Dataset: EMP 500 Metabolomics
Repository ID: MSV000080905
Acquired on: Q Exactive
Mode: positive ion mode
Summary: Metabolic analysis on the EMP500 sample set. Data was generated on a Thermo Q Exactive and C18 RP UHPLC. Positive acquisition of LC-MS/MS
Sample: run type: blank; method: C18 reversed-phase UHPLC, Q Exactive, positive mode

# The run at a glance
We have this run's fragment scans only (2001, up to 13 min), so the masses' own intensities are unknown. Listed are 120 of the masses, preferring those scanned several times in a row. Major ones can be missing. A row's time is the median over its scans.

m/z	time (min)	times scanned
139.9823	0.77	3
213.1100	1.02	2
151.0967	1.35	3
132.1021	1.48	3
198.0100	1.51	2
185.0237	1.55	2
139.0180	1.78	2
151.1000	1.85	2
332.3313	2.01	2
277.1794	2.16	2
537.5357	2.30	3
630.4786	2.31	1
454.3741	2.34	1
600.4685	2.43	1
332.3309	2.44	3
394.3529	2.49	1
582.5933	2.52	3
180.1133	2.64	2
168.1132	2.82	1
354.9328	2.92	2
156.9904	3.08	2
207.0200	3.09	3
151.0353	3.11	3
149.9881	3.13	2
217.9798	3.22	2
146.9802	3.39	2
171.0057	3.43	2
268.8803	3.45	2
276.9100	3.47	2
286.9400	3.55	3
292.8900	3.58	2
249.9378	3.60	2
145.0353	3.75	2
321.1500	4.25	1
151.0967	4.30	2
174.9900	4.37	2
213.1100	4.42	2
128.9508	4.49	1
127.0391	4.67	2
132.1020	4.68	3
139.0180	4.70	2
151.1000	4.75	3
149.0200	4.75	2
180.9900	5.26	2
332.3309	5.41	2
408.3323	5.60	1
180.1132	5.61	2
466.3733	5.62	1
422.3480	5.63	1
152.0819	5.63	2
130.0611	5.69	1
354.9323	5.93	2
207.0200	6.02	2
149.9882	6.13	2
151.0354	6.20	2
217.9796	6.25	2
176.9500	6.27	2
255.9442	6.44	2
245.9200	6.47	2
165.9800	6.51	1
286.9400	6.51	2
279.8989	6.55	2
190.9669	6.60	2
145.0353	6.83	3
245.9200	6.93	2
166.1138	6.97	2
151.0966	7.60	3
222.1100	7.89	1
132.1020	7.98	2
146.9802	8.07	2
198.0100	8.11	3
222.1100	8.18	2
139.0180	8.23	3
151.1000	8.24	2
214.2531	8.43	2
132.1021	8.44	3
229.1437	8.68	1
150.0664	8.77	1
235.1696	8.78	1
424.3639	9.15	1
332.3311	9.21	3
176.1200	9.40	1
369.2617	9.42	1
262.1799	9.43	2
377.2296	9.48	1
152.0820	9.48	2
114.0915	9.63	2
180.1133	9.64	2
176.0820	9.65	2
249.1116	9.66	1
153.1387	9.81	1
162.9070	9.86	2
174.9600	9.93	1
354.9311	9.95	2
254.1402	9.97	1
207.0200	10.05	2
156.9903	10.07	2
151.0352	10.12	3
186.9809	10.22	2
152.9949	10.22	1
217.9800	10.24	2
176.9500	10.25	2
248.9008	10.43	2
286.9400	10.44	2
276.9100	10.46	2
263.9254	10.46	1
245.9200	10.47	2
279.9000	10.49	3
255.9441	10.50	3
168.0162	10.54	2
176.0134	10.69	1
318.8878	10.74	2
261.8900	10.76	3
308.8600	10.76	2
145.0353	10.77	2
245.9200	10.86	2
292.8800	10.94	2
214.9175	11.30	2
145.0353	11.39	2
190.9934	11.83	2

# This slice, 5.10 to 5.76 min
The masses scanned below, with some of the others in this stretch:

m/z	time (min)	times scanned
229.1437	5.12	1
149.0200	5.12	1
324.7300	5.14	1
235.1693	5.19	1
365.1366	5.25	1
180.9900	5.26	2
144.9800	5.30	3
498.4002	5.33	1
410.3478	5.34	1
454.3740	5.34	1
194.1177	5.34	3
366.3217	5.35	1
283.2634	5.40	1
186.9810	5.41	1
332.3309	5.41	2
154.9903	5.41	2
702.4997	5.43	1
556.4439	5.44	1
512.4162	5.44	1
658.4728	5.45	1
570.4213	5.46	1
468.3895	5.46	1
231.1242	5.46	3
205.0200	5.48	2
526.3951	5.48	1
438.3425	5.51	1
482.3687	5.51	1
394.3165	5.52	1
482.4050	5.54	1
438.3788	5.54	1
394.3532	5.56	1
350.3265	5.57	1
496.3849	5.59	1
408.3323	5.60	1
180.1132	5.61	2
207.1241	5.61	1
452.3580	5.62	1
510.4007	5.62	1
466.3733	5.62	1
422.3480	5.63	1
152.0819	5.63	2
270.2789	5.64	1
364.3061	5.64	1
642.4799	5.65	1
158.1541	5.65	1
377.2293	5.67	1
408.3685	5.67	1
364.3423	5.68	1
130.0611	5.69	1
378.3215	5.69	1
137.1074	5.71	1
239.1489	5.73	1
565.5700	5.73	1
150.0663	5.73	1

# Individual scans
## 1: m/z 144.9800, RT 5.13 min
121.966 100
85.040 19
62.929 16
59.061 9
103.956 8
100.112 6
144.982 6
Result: Not annotated.

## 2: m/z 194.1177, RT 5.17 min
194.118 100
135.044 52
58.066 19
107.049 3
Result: [M]+ of C11H16NO2; best candidate, uncertain: (4-carboxyphenyl)methyl-trimethylazanium, C[N+](C)(C)Cc1ccc(C(=O)O)cc1.
Candidates for C11H16NO2 [M]+, with the chance of each: (4-carboxyphenyl)methyl-trimethylazanium, C[N+](C)(C)Cc1ccc(C(=O)O)cc1: 58%; (3-carboxyphenyl)methyl-trimethylazanium, C[N+](C)(C)Cc1cccc(C(=O)O)c1: 6%; not listed: 36%
Peak assignments: 194.118: C11H16NO2+ (precursor); 135.044: C8H7O2+ (loss of C3H9N); 107.049: C7H7O+ (loss of C4H9NO); 58.066: C3H8N+

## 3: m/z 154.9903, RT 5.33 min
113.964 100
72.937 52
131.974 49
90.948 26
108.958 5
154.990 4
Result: Reads as inorganic or metal-containing ion.

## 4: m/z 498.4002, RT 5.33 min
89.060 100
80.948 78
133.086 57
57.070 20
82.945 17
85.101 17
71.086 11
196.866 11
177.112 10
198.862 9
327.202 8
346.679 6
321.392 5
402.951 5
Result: C25H56NO8+; most likely C25H52O8 as [M+NH4]+. No structure assigned. Likely class: Organooxygen compounds.
Peak assignments: 327.202: C14H31O8+; 177.112: C8H17O4+; 133.086: C6H13O3+; 89.060: C4H9O2+; 85.101: C6H13+; 71.086: C5H11+; 57.070: C4H9+

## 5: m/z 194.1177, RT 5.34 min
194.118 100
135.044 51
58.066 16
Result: [M]+ of C11H16NO2; best candidate, uncertain: (4-carboxyphenyl)methyl-trimethylazanium, C[N+](C)(C)Cc1ccc(C(=O)O)cc1.
Candidates for C11H16NO2 [M]+, with the chance of each: (4-carboxyphenyl)methyl-trimethylazanium, C[N+](C)(C)Cc1ccc(C(=O)O)cc1: 58%; (3-carboxyphenyl)methyl-trimethylazanium, C[N+](C)(C)Cc1cccc(C(=O)O)c1: 6%; not listed: 36%
Peak assignments: 194.118: C11H16NO2+ (precursor); 135.044: C8H7O2+ (loss of C3H9N); 58.066: C3H8N+

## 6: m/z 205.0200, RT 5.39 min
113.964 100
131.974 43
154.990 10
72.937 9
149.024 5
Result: Reads as inorganic or metal-containing ion.

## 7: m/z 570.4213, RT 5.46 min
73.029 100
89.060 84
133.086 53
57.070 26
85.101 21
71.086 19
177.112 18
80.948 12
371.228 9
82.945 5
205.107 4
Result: C28H60NO10+; most likely C28H56O10 as [M+NH4]+. No structure assigned.
Candidates for C28H56O10 [M+NH4]+, with the chance of each: CCCCCCCCCCCC(=O)OCCOCCOCCOCCOCCOCCOCCOCCO: 25%; not listed: 75%
Peak assignments: 371.228: C16H35O9+; 205.107: C9H17O5+; 177.112: C8H17O4+; 133.086: C6H13O3+; 89.060: C4H9O2+; 85.101: C6H13+; 73.029: C3H5O2+; 71.086: C5H11+; 57.070: C4H9+

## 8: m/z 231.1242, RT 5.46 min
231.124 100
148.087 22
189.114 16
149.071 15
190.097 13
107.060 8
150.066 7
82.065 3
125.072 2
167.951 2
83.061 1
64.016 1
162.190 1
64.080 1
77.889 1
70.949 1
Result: Ion formula C12H15N4O+; adduct and structure open.
Peak assignments: 231.124: C12H15N4O+ (precursor); 190.097: C10H12N3O+ (loss of C2H3N); 189.114: C10H13N4+ (loss of C2H2O); 150.066: C7H8N3O+ (loss of C5H7N); 149.071: C8H9N2O+ (loss of C4H6N2); 148.087: C8H10N3+ (loss of C4H5NO); 125.072: C6H9N2O+; 107.060: C6H7N2+; 83.061: C4H7N2+; 82.065: C5H8N+

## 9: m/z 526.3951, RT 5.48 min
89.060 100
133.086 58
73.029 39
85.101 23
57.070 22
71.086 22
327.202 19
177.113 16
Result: C26H56NO9+; most likely C26H52O9 as [M+NH4]+. No structure assigned. Likely class: Carboxylic acids and derivatives.
Candidates for C26H52O9 [M+NH4]+, with the chance of each: CCCCCCCCCCCOCCOCCOCCOCCOCCOCCOCCOC=O (in silico): 9%; CCCCCCCCCCCC(=O)OCCOCCOCCOCCOCCOCCOCCO: 6%; not listed: 85%
Peak assignments: 327.202: C14H31O8+; 177.113: C8H17O4+; 133.086: C6H13O3+; 89.060: C4H9O2+; 85.101: C6H13+; 73.029: C3H5O2+; 71.086: C5H11+; 57.070: C4H9+

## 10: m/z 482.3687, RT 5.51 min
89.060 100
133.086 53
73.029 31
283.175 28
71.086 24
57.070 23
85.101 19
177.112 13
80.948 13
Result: C24H52NO8+; most likely C24H48O8 as [M+NH4]+. No structure assigned. Likely class: Carboxylic acids and derivatives.
Candidates for C24H48O8 [M+NH4]+, with the chance of each: CCCCCCCCCCCOCCOCCOCCOCCOCCOCCOC=O (in silico): 6%; CCCCCCCCCCCC(=O)OCCOCCOCCOCCOCCOCCO: 4%; not listed: 90%
Peak assignments: 283.175: C12H27O7+; 177.112: C8H17O4+; 133.086: C6H13O3+; 89.060: C4H9O2+; 85.101: C6H13+; 73.029: C3H5O2+; 71.086: C5H11+; 57.070: C4H9+

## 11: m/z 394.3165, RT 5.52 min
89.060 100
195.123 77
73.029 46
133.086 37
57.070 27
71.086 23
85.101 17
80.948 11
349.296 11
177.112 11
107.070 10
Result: C20H44NO6+; most likely C20H40O6 as [M+NH4]+. No structure assigned. Likely class: Carboxylic acids and derivatives.
Peak assignments: 349.296: C19H41O5+ (loss of CH3NO); 195.123: C8H19O5+; 177.112: C8H17O4+; 133.086: C6H13O3+; 107.070: C4H11O3+; 89.060: C4H9O2+; 85.101: C6H13+; 73.029: C3H5O2+; 71.086: C5H11+; 57.070: C4H9+

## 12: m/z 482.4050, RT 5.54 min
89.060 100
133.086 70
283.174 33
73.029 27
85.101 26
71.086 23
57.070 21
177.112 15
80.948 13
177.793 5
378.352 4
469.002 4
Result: C25H56NO7+; most likely C25H52O7 as [M+NH4]+. No structure assigned. Likely class: Organooxygen compounds.
Peak assignments: 283.174: C12H27O7+; 85.101: C6H13+; 73.029: C3H5O2+; 71.086: C5H11+; 57.070: C4H9+

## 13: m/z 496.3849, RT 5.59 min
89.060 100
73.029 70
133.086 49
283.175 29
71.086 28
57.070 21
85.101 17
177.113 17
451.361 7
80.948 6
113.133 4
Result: C25H54NO8+; most likely C25H50O8 as [M+NH4]+. No structure assigned. Likely class: Carboxylic acids and derivatives.
Candidates for C25H50O8 [M+NH4]+, with the chance of each: CCCCCCCCCCCCOCCOCCOCCOCCOCCOCCOC=O (in silico): 18%; not listed: 82%
Peak assignments: 451.361: C24H51O7+ (loss of CH3NO); 283.175: C12H27O7+; 177.113: C8H17O4+; 133.086: C6H13O3+; 113.133: C8H17+; 89.060: C4H9O2+; 85.101: C6H13+; 73.029: C3H5O2+; 71.086: C5H11+; 57.070: C4H9+

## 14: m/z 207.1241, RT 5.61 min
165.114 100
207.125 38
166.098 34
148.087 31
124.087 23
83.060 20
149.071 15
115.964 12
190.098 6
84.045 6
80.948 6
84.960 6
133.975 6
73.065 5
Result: Ion formula C10H15N4O+; adduct and structure open.
Peak assignments: 207.125: C10H15N4O+ (precursor); 190.098: C10H12N3O+ (loss of NH3); 166.098: C8H12N3O+ (loss of C2H3N); 165.114: C8H13N4+ (loss of C2H2O); 149.071: C8H9N2O+ (loss of C2H6N2); 148.087: C8H10N3+ (loss of C2H5NO); 124.087: C6H10N3+ (loss of C4H5NO); 84.045: C4H6NO+; 83.060: C4H7N2+; 73.065: C4H9O+

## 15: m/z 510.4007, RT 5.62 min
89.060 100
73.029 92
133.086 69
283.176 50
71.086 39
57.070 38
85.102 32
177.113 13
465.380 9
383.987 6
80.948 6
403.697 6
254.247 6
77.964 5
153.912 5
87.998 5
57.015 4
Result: C26H56NO8+; most likely C26H52O8 as [M+NH4]+. No structure assigned. Likely class: Carboxylic acids and derivatives.
Candidates for C26H52O8 [M+NH4]+, with the chance of each: CCCCCCCCCCCCCOCCOCCOCCOCCOCCOCCOC=O (in silico): 5%; CCCCCCCCCCCCCC(=O)OCCOCCOCCOCCOCCOCCO: 5%; not listed: 90%
Peak assignments: 465.380: C25H53O7+ (loss of CH3NO); 283.176: C12H27O7+; 254.247: C16H32NO+; 177.113: C8H17O4+; 133.086: C6H13O3+; 89.060: C4H9O2+; 85.102: C6H13+; 73.029: C3H5O2+; 71.086: C5H11+; 57.070: C4H9+

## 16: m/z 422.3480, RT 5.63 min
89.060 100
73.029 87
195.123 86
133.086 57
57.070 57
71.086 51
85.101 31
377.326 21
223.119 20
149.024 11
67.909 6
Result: C22H48NO6+; most likely C22H44O6 as [M+NH4]+. No structure assigned. Likely class: Carboxylic acids and derivatives.
Candidates for C22H44O6 [M+NH4]+, with the chance of each: CCCCCCCCCCCCCOCCOCCOCCOCCOC=O (in silico): 20%; not listed: 80%
Peak assignments: 377.326: C21H45O5+ (loss of CH3NO); 223.119: C9H19O6+; 195.123: C8H19O5+; 85.101: C6H13+; 73.029: C3H5O2+; 71.086: C5H11+; 57.070: C4H9+

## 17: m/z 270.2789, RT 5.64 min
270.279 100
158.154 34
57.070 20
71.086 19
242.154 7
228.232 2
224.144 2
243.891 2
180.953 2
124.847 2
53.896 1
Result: C17H36NO+; most likely C17H35NO as [M+H]+. No structure assigned.
Candidates for C17H35NO [M+H]+, with the chance of each: N,N-bis(2-ethylhexyl)formamide, CCCCC(CC)CN(C=O)CC(CC)CCCC: 15%; N,N-dioctylformamide, CCCCCCCCN(C=O)CCCCCCCC: 6%; N-octylnonanamide, CCCCCCCCNC(=O)CCCCCCCC: 4%; not listed: 75%
Peak assignments: 270.279: C17H36NO+ (precursor); 228.232: C14H30NO+ (loss of C3H6); 158.154: C9H20NO+; 71.086: C5H11+; 57.070: C4H9+

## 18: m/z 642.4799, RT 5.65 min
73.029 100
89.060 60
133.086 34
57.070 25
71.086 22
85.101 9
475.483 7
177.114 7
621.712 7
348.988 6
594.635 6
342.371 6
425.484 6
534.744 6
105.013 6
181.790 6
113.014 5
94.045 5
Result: C32H68NO11+; most likely C32H64O11 as [M+NH4]+. No structure assigned.
Candidates for C32H64O11 [M+NH4]+, with the chance of each: CCCCCCCCCCCCCOCCOCCOCCOCCOCCOCCOCCOCCOCCOC=O (in silico): 5%; CCCCCCCCCCCCCC(=O)OCCOCCOCCOCCOCCOCCOCCOCCOCCO: 4%; CCCCCCCCCCCCOCCOCCOCCOCCOCCOCCOCCOCCOCCOC(C)=O: 4%; not listed: 87%
Peak assignments: 342.371: C22H48NO+; 177.114: C8H17O4+; 133.086: C6H13O3+; 89.060: C4H9O2+; 85.101: C6H13+; 73.029: C3H5O2+; 71.086: C5H11+; 57.070: C4H9+

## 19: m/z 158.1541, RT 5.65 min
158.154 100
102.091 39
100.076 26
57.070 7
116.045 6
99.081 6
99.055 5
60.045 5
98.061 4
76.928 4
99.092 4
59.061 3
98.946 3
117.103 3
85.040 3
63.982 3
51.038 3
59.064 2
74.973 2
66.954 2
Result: C9H20NO+; most likely C9H19NO as [M+H]+. No structure assigned.
Candidates for C9H19NO [M+H]+, with the chance of each: N,N-dibutylformamide, CCCCN(C=O)CCCC: 9%; N-tert-butyl-3-methylbutanamide, CC(C)CC(=O)NC(C)(C)C: 3%; not listed: 88%
Peak assignments: 158.154: C9H20NO+ (precursor); 102.091: C5H12NO+ (loss of C4H8); 100.076: C5H10NO+ (loss of C4H10); 99.081: C6H11O+ (loss of C3H9N); 60.045: C2H6NO+ (loss of C7H14); 57.070: C4H9+

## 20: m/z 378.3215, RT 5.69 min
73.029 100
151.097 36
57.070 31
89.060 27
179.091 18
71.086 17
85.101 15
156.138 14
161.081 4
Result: C20H44NO5+; most likely C20H40O5 as [M+NH4]+. No structure assigned.
Candidates for C20H40O5 [M+NH4]+, with the chance of each: CCCCCCCCCCCCCOCCOCCOCCOC=O (in silico): 17%; not listed: 83%
Peak assignments: 179.091: C7H15O5+; 161.081: C7H13O4+; 156.138: C9H18NO+; 151.097: C6H15O4+; 85.101: C6H13+; 73.029: C3H5O2+; 71.086: C5H11+; 57.070: C4H9+

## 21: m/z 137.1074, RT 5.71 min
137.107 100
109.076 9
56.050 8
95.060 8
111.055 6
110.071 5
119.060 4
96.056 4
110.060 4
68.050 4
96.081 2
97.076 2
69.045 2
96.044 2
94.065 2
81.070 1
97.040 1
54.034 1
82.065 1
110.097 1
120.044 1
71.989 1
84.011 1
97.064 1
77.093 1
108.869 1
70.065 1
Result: Ion formula C8H13N2+; adduct and structure open.
Candidates for C8H12N2 [M+H]+, with the chance of each: 2,3,5,6-Tetramethylpyrazine, Cc1nc(C)c(C)nc1C: 10%; 2-ethyl-3,5-dimethylpyrazine, CCc1ncc(C)nc1C: 4%; not listed: 86%
Peak assignments: 137.107: C8H13N2+ (precursor); 110.097: C7H12N+ (loss of HCN); 109.076: C6H9N2+ (loss of C2H4); 97.076: C5H9N2+ (loss of C3H4); 96.081: C6H10N+ (loss of C2H3N); 95.060: C5H7N2+ (loss of C3H6); 94.065: C6H8N+ (loss of C2H5N); 82.065: C5H8N+ (loss of C3H5N); 81.070: C6H9+ (loss of C2H4N2); 70.065: C4H8N+ (loss of C4H5N); 69.045: C3H5N2+ (loss of C5H8); 68.050: C4H6N+ (loss of C4H7N); 56.050: C3H6N+ (loss of C5H7N); 54.034: C3H4N+ (loss of C5H9N)

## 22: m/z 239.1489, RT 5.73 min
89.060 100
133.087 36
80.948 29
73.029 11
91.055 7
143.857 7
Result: pentaethylene glycol, OCCOCCOCCOCCOCCO or a close isomer (C10H22O6, [M+H]+). Likely class: Organooxygen compounds.
Candidates for C10H22O6 [M+H]+, with the chance of each: pentaethylene glycol, OCCOCCOCCOCCOCCO: 45%; not listed: 55%
Peak assignments: 133.087: C6H13O3+; 91.055: C7H7+; 89.060: C4H9O2+; 73.029: C3H5O2+

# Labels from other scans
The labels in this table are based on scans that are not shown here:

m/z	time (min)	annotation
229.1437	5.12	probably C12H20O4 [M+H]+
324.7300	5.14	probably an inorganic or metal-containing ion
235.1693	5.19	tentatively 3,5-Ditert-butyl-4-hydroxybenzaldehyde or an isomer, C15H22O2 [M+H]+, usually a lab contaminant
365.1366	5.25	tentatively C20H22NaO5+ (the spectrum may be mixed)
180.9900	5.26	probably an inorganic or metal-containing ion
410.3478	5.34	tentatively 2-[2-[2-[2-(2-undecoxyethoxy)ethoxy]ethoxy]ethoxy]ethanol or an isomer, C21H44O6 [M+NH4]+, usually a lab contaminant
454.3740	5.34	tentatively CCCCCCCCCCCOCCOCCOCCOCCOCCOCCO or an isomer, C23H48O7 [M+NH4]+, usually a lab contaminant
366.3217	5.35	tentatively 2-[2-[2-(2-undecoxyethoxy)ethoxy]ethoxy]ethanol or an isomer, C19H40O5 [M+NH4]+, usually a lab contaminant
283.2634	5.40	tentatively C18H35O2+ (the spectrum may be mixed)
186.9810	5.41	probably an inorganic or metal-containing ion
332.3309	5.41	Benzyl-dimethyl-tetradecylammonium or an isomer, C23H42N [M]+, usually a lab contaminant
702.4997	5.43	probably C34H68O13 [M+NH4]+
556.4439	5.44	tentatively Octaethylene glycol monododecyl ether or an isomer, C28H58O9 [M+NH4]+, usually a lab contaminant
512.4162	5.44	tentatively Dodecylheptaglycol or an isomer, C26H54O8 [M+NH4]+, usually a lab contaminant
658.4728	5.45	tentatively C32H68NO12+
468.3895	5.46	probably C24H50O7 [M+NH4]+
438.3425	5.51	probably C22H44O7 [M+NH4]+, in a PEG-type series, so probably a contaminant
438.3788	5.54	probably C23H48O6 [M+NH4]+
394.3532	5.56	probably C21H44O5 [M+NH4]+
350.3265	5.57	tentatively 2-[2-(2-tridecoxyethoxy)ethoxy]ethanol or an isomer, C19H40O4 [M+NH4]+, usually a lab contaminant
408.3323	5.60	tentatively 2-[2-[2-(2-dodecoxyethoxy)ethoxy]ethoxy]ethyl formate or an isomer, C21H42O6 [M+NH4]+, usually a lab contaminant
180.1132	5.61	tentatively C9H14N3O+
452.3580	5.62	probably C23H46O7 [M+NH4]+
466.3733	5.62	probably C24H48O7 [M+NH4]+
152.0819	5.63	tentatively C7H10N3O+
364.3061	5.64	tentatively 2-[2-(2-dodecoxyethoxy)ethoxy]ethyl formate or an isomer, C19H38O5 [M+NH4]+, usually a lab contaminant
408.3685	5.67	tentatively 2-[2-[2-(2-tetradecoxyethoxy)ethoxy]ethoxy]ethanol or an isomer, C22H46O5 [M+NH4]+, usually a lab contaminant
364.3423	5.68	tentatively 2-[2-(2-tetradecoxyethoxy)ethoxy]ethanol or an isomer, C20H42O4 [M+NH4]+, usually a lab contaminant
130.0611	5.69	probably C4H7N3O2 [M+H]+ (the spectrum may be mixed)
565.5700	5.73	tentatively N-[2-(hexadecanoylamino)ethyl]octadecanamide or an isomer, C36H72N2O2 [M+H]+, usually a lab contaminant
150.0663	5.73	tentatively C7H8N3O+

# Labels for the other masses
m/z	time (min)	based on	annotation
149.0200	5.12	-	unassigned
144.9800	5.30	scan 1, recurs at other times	unassigned (perhaps background, or a peak's tail)
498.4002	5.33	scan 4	probably C25H52O8 [M+NH4]+
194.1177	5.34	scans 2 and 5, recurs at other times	tentatively (4-carboxyphenyl)methyl-trimethylazanium, C11H16NO2 [M]+, usually a lab contaminant (perhaps background, or a peak's tail)
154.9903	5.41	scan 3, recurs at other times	probably an inorganic or metal-containing ion (perhaps background, or a peak's tail)
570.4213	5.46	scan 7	probably C28H56O10 [M+NH4]+, in a PEG-type series, so probably a contaminant
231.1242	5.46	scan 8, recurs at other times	C12H15N4O+ (perhaps background, or a peak's tail)
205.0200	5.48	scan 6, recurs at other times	probably an inorganic or metal-containing ion (perhaps background, or a peak's tail)
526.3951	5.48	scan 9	probably C26H52O9 [M+NH4]+, in a PEG-type series, so probably a contaminant
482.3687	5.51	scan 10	probably C24H48O8 [M+NH4]+, in a PEG-type series, so probably a contaminant
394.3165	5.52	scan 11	probably C20H40O6 [M+NH4]+, in a PEG-type series, so probably a contaminant
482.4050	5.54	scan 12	probably C25H52O7 [M+NH4]+
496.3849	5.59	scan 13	probably C25H50O8 [M+NH4]+
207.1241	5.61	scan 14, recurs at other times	C10H15N4O+ (perhaps background, or a peak's tail)
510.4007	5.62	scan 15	probably C26H52O8 [M+NH4]+
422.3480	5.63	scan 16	probably C22H44O6 [M+NH4]+
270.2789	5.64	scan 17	probably C17H35NO [M+H]+
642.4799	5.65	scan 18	probably C32H64O11 [M+NH4]+
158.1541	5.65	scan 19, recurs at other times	probably C9H19NO [M+H]+ (perhaps background, or a peak's tail)
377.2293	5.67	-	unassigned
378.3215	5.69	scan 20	probably C20H40O5 [M+NH4]+
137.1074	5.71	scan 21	C8H13N2+
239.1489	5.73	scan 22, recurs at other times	pentaethylene glycol or an isomer, C10H22O6 [M+H]+, usually a lab contaminant (perhaps background, or a peak's tail)